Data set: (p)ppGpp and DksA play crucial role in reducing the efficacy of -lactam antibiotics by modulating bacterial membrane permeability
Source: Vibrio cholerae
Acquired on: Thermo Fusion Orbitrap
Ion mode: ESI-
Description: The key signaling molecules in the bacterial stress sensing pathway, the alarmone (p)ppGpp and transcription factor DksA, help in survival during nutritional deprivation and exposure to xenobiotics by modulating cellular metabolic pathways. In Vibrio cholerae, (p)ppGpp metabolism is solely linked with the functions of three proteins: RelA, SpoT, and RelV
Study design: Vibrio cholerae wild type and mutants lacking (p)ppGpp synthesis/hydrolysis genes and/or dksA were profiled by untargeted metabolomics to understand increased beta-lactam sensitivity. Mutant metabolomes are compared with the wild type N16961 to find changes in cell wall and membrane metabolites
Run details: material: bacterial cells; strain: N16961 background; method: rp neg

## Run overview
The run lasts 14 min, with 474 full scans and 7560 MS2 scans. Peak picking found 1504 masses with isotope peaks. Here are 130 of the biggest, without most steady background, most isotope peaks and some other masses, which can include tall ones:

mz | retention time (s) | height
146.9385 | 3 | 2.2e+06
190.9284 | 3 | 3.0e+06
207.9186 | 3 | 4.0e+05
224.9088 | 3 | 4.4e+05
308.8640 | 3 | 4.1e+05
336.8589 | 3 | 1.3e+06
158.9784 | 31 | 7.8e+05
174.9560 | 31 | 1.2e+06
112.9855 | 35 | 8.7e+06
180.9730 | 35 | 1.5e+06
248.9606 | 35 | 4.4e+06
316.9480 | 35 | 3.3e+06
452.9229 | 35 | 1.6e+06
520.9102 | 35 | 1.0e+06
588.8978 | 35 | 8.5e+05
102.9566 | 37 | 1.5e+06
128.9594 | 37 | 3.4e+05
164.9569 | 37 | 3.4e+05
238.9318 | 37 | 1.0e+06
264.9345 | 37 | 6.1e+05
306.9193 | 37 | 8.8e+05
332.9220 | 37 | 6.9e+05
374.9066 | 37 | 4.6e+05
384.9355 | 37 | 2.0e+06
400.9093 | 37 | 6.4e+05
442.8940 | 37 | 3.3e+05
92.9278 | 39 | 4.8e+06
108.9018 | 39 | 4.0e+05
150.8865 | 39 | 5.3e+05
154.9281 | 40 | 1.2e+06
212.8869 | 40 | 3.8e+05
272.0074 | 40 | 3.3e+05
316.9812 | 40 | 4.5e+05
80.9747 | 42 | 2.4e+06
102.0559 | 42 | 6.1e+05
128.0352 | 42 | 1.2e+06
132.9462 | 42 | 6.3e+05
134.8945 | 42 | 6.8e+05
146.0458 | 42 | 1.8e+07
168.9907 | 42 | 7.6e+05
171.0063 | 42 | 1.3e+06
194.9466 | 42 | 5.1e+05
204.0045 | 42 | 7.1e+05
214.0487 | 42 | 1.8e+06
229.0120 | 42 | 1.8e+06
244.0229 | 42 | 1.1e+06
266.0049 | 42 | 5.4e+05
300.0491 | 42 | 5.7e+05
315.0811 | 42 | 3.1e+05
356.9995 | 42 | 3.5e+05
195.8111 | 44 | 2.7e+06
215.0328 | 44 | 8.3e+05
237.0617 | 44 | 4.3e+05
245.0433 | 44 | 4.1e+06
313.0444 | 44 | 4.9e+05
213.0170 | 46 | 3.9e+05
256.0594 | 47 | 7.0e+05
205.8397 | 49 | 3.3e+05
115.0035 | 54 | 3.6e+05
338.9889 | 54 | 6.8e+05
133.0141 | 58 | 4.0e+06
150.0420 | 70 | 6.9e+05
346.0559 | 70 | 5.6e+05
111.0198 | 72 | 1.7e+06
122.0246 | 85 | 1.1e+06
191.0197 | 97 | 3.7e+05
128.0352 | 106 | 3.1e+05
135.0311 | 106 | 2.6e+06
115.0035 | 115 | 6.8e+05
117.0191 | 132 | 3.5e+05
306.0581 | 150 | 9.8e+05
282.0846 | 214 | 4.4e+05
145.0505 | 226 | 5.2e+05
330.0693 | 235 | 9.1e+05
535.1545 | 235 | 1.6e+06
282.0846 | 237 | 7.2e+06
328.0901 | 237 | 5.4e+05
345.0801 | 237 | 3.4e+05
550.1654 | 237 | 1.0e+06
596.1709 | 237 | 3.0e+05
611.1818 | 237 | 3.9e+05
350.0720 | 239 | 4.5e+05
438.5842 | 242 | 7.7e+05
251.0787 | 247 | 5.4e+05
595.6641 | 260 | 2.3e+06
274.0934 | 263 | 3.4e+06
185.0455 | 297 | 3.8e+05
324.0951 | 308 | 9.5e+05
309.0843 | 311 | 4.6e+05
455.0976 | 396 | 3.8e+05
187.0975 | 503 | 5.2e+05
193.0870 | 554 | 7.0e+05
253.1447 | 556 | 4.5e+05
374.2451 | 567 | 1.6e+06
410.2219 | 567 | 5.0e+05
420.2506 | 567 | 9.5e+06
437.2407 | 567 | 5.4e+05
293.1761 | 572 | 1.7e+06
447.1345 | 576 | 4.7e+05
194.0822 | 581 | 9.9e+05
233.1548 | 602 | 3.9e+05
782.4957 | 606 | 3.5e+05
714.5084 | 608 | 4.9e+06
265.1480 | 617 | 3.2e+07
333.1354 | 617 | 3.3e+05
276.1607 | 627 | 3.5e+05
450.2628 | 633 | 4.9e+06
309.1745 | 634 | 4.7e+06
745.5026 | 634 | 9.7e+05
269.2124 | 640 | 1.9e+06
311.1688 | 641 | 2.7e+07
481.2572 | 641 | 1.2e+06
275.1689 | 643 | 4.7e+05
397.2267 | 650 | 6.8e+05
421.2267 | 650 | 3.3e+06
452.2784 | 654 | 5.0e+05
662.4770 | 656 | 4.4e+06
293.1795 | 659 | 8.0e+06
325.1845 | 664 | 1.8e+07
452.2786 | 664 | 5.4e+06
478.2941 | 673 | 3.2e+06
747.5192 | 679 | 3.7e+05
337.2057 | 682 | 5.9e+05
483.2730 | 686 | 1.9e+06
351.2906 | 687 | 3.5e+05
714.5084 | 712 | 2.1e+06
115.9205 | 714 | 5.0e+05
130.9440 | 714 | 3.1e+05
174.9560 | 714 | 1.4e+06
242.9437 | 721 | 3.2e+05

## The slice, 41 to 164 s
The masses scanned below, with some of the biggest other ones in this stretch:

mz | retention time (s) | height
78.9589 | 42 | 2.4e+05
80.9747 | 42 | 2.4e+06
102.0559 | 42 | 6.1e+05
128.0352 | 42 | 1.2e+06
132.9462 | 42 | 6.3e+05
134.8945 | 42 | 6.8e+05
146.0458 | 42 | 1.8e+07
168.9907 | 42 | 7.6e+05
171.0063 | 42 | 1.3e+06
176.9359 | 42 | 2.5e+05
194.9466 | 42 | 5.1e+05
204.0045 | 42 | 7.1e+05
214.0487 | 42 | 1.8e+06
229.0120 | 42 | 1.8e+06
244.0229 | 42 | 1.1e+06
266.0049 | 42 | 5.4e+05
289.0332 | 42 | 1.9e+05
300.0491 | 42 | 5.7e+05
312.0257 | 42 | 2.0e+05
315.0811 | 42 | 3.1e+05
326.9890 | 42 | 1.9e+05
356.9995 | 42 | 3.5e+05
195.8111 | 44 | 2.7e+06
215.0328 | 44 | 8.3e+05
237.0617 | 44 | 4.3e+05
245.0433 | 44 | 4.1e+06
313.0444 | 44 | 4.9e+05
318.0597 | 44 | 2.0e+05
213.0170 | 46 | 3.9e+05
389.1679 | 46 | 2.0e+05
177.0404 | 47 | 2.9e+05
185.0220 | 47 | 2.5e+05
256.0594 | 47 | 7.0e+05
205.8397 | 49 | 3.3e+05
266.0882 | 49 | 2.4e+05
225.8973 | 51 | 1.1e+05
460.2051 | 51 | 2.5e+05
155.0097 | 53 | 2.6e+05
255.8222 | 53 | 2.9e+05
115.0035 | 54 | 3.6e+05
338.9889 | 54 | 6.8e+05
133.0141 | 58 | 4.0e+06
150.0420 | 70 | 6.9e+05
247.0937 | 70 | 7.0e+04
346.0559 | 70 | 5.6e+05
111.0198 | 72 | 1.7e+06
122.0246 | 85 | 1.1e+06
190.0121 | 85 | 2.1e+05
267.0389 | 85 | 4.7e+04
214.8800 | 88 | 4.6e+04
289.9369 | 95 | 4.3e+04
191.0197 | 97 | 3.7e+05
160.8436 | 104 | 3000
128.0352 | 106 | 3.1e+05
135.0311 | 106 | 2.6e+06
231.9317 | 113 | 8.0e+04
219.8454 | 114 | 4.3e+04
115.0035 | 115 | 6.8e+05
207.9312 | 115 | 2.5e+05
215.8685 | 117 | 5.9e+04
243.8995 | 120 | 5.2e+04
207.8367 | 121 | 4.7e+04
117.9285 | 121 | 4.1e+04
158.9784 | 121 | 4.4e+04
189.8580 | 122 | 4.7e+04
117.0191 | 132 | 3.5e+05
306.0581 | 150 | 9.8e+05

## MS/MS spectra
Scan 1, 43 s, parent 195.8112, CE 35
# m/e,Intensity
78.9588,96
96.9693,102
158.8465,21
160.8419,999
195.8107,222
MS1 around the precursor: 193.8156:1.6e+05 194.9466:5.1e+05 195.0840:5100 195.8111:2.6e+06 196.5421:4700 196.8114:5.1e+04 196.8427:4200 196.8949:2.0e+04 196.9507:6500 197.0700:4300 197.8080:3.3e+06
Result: Reads as inorganic or metal-containing ion.

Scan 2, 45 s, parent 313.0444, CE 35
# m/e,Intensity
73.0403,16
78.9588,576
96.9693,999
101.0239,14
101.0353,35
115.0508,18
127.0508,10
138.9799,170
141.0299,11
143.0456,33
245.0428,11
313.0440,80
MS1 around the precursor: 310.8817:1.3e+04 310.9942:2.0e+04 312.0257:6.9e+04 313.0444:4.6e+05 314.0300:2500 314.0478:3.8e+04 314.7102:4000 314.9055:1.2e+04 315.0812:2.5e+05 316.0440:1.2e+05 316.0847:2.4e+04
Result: [M-H]- of C8H15N2O9P; best candidate, uncertain: Phosphoribosyl-N-formylglycineamide, O=CNCC(=O)NC1OC(COP(=O)(O)O)C(O)C1O.
Ranked candidates for C8H15N2O9P [M-H]-:
  0.67 Phosphoribosyl-N-formylglycineamide, O=CNCC(=O)NC1OC(COP(=O)(O)O)C(O)C1O
  0.03 O=CNCC(=O)NC1OCC(O)C(O)C1OP(=O)(O)O
  0.30 none of these
Peak formulas, by exact mass:
  78.9588: O3P-
  96.9693: H2O4P-
  138.9799: C2H4O5P-
  313.0440: C8H14N2O9P- precursor

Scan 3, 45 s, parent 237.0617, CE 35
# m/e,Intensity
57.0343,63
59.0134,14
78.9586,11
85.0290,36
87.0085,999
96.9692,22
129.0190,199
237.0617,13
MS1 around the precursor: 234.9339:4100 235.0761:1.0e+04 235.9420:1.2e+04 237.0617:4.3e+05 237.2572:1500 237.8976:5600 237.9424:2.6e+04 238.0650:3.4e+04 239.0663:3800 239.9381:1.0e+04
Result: [M-H]- of C8H14O8; best candidate, uncertain: O=C(O)C(=O)CC(O)C(O)C(O)C(O)CO.
Ranked candidates for C8H14O8 [M-H]-:
  0.52 O=C(O)C(=O)CC(O)C(O)C(O)C(O)CO
  0.26 3-Deoxy-manno-oct-2-ulosonic acid, O=C(O)C1(O)CC(O)C(O)C(C(O)CO)O1
  0.22 none of these
Peak formulas, by exact mass:
  57.0343: C3H5O-
  87.0085: C3H3O3-
  129.0190: C5H5O4-
  237.0617: C8H13O8- precursor

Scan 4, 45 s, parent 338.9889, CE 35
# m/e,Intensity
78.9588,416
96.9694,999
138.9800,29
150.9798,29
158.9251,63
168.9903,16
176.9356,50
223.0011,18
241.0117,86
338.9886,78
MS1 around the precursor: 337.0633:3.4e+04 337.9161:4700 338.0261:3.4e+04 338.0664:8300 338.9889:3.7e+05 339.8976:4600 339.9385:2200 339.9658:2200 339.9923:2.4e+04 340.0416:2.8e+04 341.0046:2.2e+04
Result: Ion C6H13O12P2-, likely [M-H]- of C6H14O12P2; structure open.
Peak formulas, by exact mass:
  78.9588: O3P-
  96.9694: H2O4P-
  241.0117: C6H10O8P-
  338.9886: C6H13O12P2- precursor

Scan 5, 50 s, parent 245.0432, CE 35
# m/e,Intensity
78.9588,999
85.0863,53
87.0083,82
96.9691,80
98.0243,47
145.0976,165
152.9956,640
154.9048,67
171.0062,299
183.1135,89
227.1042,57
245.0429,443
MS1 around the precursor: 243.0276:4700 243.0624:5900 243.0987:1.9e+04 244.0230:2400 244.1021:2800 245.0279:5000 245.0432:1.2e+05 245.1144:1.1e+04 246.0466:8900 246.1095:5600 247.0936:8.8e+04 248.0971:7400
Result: Ion formula C6H14O8P-; adduct and structure open.
Peak formulas, by exact mass:
  78.9588: O3P-
  87.0083: C3H3O3-
  96.9691: H2O4P-
  152.9956: C3H6O5P-
  171.0062: C3H8O6P-
  245.0429: C6H14O8P- precursor

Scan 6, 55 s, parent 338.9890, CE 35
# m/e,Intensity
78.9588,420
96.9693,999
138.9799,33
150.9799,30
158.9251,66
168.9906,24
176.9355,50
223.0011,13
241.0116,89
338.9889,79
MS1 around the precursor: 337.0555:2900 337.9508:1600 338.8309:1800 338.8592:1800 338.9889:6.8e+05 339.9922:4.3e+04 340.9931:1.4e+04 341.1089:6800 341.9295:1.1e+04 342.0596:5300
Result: Ion C6H13O12P2-, likely [M-H]- of C6H14O12P2; structure open.
Peak formulas, by exact mass:
  78.9588: O3P-
  96.9693: H2O4P-
  241.0116: C6H10O8P-
  338.9889: C6H13O12P2- precursor

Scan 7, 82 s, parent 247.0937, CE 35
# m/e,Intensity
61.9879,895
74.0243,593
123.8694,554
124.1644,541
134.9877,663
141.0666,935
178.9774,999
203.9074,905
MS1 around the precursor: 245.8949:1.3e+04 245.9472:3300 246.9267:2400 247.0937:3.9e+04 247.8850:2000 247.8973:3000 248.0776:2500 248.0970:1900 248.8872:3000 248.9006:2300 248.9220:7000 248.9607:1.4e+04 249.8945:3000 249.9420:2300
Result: Ion formula C9H15N2O6-; adduct and structure open. This scan alone may not settle the call. Some main peaks are unassigned, so the spectrum may be mixed.

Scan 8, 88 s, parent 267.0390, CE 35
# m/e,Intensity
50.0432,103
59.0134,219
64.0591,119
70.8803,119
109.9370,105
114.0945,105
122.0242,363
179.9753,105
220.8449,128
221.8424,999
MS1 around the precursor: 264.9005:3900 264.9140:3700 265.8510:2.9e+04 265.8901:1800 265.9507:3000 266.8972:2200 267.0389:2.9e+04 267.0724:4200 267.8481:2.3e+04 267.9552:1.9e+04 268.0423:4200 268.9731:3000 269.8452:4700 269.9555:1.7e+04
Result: No formula scored well. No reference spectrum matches.

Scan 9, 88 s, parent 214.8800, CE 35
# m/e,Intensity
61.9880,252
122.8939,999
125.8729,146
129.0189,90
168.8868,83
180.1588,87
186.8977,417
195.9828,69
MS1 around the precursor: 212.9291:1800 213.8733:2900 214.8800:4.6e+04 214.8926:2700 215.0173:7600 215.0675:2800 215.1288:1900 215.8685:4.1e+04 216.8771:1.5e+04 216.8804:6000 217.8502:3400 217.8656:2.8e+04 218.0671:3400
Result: Reads as inorganic or metal-containing ion.

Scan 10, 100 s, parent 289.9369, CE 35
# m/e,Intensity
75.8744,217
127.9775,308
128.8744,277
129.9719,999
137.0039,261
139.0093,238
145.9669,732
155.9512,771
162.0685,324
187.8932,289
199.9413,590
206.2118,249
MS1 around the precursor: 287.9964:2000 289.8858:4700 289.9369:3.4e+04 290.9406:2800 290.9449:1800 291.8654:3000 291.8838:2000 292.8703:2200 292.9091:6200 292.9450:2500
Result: Reads as inorganic or metal-containing ion.

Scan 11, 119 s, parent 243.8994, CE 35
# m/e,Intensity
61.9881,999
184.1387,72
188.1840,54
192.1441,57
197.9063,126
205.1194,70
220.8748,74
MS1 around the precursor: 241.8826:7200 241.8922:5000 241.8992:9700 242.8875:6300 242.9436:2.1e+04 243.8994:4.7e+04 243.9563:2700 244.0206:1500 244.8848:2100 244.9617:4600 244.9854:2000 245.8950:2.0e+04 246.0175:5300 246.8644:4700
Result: Reads as inorganic or metal-containing ion. This scan alone may not settle the call.

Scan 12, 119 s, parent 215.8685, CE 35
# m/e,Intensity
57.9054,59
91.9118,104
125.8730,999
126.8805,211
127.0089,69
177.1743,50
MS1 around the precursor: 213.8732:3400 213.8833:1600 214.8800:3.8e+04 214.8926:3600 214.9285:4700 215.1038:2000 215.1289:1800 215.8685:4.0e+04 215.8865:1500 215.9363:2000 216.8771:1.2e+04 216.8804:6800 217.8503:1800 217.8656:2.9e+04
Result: Reads as inorganic or metal-containing ion.

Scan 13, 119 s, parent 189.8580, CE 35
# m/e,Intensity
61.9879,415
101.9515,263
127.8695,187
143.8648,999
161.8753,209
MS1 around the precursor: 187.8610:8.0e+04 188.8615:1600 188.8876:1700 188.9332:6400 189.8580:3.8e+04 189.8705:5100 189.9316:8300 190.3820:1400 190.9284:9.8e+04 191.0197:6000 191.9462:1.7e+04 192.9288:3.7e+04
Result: Reads as inorganic or metal-containing ion. This scan alone may not settle the call.

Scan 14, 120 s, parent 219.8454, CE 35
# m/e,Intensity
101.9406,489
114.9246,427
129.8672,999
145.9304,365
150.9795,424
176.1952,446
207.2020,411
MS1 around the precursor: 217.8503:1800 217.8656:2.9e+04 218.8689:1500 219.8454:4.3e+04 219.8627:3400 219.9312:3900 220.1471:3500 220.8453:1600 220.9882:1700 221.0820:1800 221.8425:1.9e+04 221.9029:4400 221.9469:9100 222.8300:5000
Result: Reads as inorganic or metal-containing ion.

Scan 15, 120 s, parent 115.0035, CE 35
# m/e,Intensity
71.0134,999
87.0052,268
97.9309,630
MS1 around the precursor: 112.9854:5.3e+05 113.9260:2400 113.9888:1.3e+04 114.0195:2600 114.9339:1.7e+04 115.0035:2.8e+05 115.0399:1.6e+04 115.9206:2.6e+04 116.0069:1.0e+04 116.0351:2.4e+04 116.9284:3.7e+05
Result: [M-H]- of C4H4O4; best candidate, uncertain: Fumaric acid, O=C(O)C=CC(=O)O. This scan alone may not settle the call.
Ranked candidates for C4H4O4 [M-H]-:
  0.62 Fumaric acid, O=C(O)C=CC(=O)O
  0.38 none of these
Peak formulas, by exact mass:
  71.0134: C3H3O2-

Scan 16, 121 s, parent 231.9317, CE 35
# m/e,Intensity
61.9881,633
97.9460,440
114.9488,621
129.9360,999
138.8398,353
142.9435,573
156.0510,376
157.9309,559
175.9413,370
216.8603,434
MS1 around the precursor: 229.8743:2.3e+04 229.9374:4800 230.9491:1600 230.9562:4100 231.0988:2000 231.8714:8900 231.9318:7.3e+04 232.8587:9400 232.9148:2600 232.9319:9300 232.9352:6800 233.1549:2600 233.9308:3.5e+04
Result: Reads as inorganic or metal-containing ion.

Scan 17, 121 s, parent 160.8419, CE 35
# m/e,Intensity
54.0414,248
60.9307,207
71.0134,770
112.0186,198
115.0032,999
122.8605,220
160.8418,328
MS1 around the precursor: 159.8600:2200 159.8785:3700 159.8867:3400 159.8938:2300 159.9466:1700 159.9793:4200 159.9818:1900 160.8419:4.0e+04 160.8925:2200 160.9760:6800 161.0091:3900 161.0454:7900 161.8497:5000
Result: No formula scored well. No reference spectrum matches.

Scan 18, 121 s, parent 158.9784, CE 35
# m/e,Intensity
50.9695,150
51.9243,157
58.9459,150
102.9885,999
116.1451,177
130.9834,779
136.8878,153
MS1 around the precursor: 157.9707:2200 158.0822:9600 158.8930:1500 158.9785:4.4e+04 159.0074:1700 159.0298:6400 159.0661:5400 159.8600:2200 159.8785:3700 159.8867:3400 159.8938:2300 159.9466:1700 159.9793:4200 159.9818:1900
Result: Likely magnesium adduct ion: MgC3H3O6-. This scan alone may not settle the call.

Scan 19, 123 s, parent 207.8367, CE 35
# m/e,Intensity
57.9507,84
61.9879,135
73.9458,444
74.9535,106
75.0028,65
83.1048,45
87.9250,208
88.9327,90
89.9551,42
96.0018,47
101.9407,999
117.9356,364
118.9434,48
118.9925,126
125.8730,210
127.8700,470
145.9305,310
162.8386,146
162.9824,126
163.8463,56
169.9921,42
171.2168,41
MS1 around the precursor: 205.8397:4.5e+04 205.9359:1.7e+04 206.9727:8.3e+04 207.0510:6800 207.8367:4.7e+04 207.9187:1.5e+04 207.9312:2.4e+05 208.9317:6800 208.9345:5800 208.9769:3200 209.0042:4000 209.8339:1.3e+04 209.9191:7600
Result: Reads as inorganic or metal-containing ion. The spectrum may be mixed.

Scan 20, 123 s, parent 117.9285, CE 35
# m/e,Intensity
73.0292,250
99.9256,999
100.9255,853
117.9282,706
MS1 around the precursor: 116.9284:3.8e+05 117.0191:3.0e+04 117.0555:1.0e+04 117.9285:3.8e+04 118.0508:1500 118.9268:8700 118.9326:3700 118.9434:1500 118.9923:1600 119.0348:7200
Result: Reads as inorganic or metal-containing ion.

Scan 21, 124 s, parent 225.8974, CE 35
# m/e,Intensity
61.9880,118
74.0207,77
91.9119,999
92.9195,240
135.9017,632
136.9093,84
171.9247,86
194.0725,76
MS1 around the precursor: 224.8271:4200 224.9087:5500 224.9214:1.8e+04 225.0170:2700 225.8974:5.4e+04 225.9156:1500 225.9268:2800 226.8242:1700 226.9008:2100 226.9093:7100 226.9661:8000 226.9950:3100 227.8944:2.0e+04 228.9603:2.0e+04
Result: Reads as inorganic or metal-containing ion.

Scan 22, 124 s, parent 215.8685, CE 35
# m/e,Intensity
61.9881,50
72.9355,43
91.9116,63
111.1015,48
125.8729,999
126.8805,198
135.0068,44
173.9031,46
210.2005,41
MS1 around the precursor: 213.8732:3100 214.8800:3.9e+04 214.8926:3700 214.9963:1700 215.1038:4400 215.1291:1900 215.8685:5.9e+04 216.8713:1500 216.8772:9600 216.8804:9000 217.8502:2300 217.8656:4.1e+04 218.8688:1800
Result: Reads as inorganic or metal-containing ion.

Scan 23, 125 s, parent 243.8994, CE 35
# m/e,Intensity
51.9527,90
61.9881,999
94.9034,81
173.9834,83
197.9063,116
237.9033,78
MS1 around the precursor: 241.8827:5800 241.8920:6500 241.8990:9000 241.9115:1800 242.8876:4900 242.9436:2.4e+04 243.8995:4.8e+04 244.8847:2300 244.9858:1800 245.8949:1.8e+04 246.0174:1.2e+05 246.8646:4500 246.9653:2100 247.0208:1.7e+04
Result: Reads as inorganic or metal-containing ion. This scan alone may not settle the call.

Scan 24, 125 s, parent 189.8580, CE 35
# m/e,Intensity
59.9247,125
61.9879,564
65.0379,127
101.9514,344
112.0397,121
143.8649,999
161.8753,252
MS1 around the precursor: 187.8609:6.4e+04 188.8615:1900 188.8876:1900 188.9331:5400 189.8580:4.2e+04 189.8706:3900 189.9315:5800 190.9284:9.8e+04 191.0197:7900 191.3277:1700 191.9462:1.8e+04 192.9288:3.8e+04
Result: Reads as inorganic or metal-containing ion. This scan alone may not settle the call.

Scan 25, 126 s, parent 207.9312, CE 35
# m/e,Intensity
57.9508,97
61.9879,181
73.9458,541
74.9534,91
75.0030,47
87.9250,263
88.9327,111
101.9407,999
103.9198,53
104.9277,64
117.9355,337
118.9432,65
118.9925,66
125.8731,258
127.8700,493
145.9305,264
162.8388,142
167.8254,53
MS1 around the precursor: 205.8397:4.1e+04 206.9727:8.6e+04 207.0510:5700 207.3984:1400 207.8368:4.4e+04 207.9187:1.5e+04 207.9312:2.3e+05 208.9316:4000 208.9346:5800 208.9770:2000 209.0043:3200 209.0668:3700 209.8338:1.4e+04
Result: Reads as inorganic or metal-containing ion.

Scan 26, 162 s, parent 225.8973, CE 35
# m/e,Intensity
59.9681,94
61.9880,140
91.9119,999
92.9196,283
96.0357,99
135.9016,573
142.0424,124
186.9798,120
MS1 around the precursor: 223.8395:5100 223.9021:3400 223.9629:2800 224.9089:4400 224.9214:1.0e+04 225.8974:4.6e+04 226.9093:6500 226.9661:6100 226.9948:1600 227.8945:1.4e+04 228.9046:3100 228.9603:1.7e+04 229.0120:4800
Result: Reads as inorganic or metal-containing ion.

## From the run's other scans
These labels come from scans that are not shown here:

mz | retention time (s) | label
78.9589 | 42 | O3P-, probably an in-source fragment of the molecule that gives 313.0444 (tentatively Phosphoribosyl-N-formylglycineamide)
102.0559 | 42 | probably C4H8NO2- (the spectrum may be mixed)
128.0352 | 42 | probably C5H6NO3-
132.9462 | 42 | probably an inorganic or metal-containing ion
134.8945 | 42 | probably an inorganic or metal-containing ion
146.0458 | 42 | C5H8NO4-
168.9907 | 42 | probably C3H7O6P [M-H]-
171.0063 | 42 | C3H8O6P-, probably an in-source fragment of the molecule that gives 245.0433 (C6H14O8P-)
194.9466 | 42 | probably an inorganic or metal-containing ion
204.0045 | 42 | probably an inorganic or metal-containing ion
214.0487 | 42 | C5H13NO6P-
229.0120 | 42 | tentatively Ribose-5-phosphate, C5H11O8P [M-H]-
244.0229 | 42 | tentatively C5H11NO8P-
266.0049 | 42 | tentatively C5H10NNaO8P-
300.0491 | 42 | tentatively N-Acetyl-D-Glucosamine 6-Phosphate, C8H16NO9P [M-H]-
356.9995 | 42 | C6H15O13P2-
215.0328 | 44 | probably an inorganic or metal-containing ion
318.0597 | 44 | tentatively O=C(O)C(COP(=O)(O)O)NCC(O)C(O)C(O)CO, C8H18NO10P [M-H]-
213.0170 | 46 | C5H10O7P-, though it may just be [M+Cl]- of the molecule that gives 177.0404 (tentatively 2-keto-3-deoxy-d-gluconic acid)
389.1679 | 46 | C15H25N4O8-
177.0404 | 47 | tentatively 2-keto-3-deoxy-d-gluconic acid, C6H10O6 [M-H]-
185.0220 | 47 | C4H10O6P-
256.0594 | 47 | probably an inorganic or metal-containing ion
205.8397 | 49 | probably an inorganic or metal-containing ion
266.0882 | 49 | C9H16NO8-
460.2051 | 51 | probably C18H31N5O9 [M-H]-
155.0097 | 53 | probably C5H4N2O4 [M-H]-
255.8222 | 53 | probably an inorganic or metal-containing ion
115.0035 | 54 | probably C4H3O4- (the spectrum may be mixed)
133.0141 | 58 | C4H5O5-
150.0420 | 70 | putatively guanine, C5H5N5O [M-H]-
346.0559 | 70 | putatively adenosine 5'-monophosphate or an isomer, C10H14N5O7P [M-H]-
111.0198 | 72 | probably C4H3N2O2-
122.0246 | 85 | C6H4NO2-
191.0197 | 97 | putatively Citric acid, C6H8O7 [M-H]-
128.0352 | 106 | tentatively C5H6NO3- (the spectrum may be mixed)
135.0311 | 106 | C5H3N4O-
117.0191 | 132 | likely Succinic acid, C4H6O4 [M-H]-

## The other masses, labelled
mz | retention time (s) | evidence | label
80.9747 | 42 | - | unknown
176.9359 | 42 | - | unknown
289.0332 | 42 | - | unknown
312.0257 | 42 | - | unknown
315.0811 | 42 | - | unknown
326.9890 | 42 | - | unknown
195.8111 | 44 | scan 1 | probably an inorganic or metal-containing ion
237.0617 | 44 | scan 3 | tentatively O=C(O)C(=O)CC(O)C(O)C(O)C(O)CO, C8H14O8 [M-H]-
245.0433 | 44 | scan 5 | C6H14O8P-
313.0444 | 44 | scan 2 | tentatively Phosphoribosyl-N-formylglycineamide, C8H15N2O9P [M-H]-
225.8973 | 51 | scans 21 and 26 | probably an inorganic or metal-containing ion
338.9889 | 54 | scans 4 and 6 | probably C6H14O12P2 [M-H]-
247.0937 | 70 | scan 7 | probably C9H15N2O6- (the spectrum may be mixed)
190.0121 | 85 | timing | probably [M-H+HCOONa]- of the molecule that gives 122.0246 (C6H5NO2)
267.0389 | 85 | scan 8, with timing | probably [2M+Na-2H]- of the molecule that gives 122.0246 (C6H5NO2)
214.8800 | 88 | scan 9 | probably an inorganic or metal-containing ion
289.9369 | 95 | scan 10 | probably an inorganic or metal-containing ion
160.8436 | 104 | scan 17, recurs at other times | unknown (perhaps background, or a peak's tail)
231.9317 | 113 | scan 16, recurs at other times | probably an inorganic or metal-containing ion (perhaps background, or a peak's tail)
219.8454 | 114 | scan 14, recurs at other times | probably an inorganic or metal-containing ion (perhaps background, or a peak's tail)
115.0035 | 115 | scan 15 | tentatively Fumaric acid, C4H4O4 [M-H]-
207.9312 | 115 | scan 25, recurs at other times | probably an inorganic or metal-containing ion (perhaps background, or a peak's tail)
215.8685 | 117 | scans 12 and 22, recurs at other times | probably an inorganic or metal-containing ion (perhaps background, or a peak's tail)
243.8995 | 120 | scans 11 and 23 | probably an inorganic or metal-containing ion
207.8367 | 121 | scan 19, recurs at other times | probably an inorganic or metal-containing ion (perhaps background, or a peak's tail)
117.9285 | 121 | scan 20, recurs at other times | probably an inorganic or metal-containing ion (perhaps background, or a peak's tail)
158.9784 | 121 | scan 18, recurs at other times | probably a magnesium adduct ion (perhaps background, or a peak's tail)
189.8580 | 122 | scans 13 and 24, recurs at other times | probably an inorganic or metal-containing ion (perhaps background, or a peak's tail)
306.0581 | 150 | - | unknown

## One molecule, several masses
- At 44 s, 2 masses probably come from one molecule, tentatively Phosphoribosyl-N-formylglycineamide (C8H15N2O9P): 313.0444 [M-H]- and 78.9589 fragment.
- At 85 s, 3 masses probably come from one molecule, C6H5NO2: 122.0246 [M-H]-, 190.0121 [M-H+HCOONa]- and 267.0389 [2M+Na-2H]-.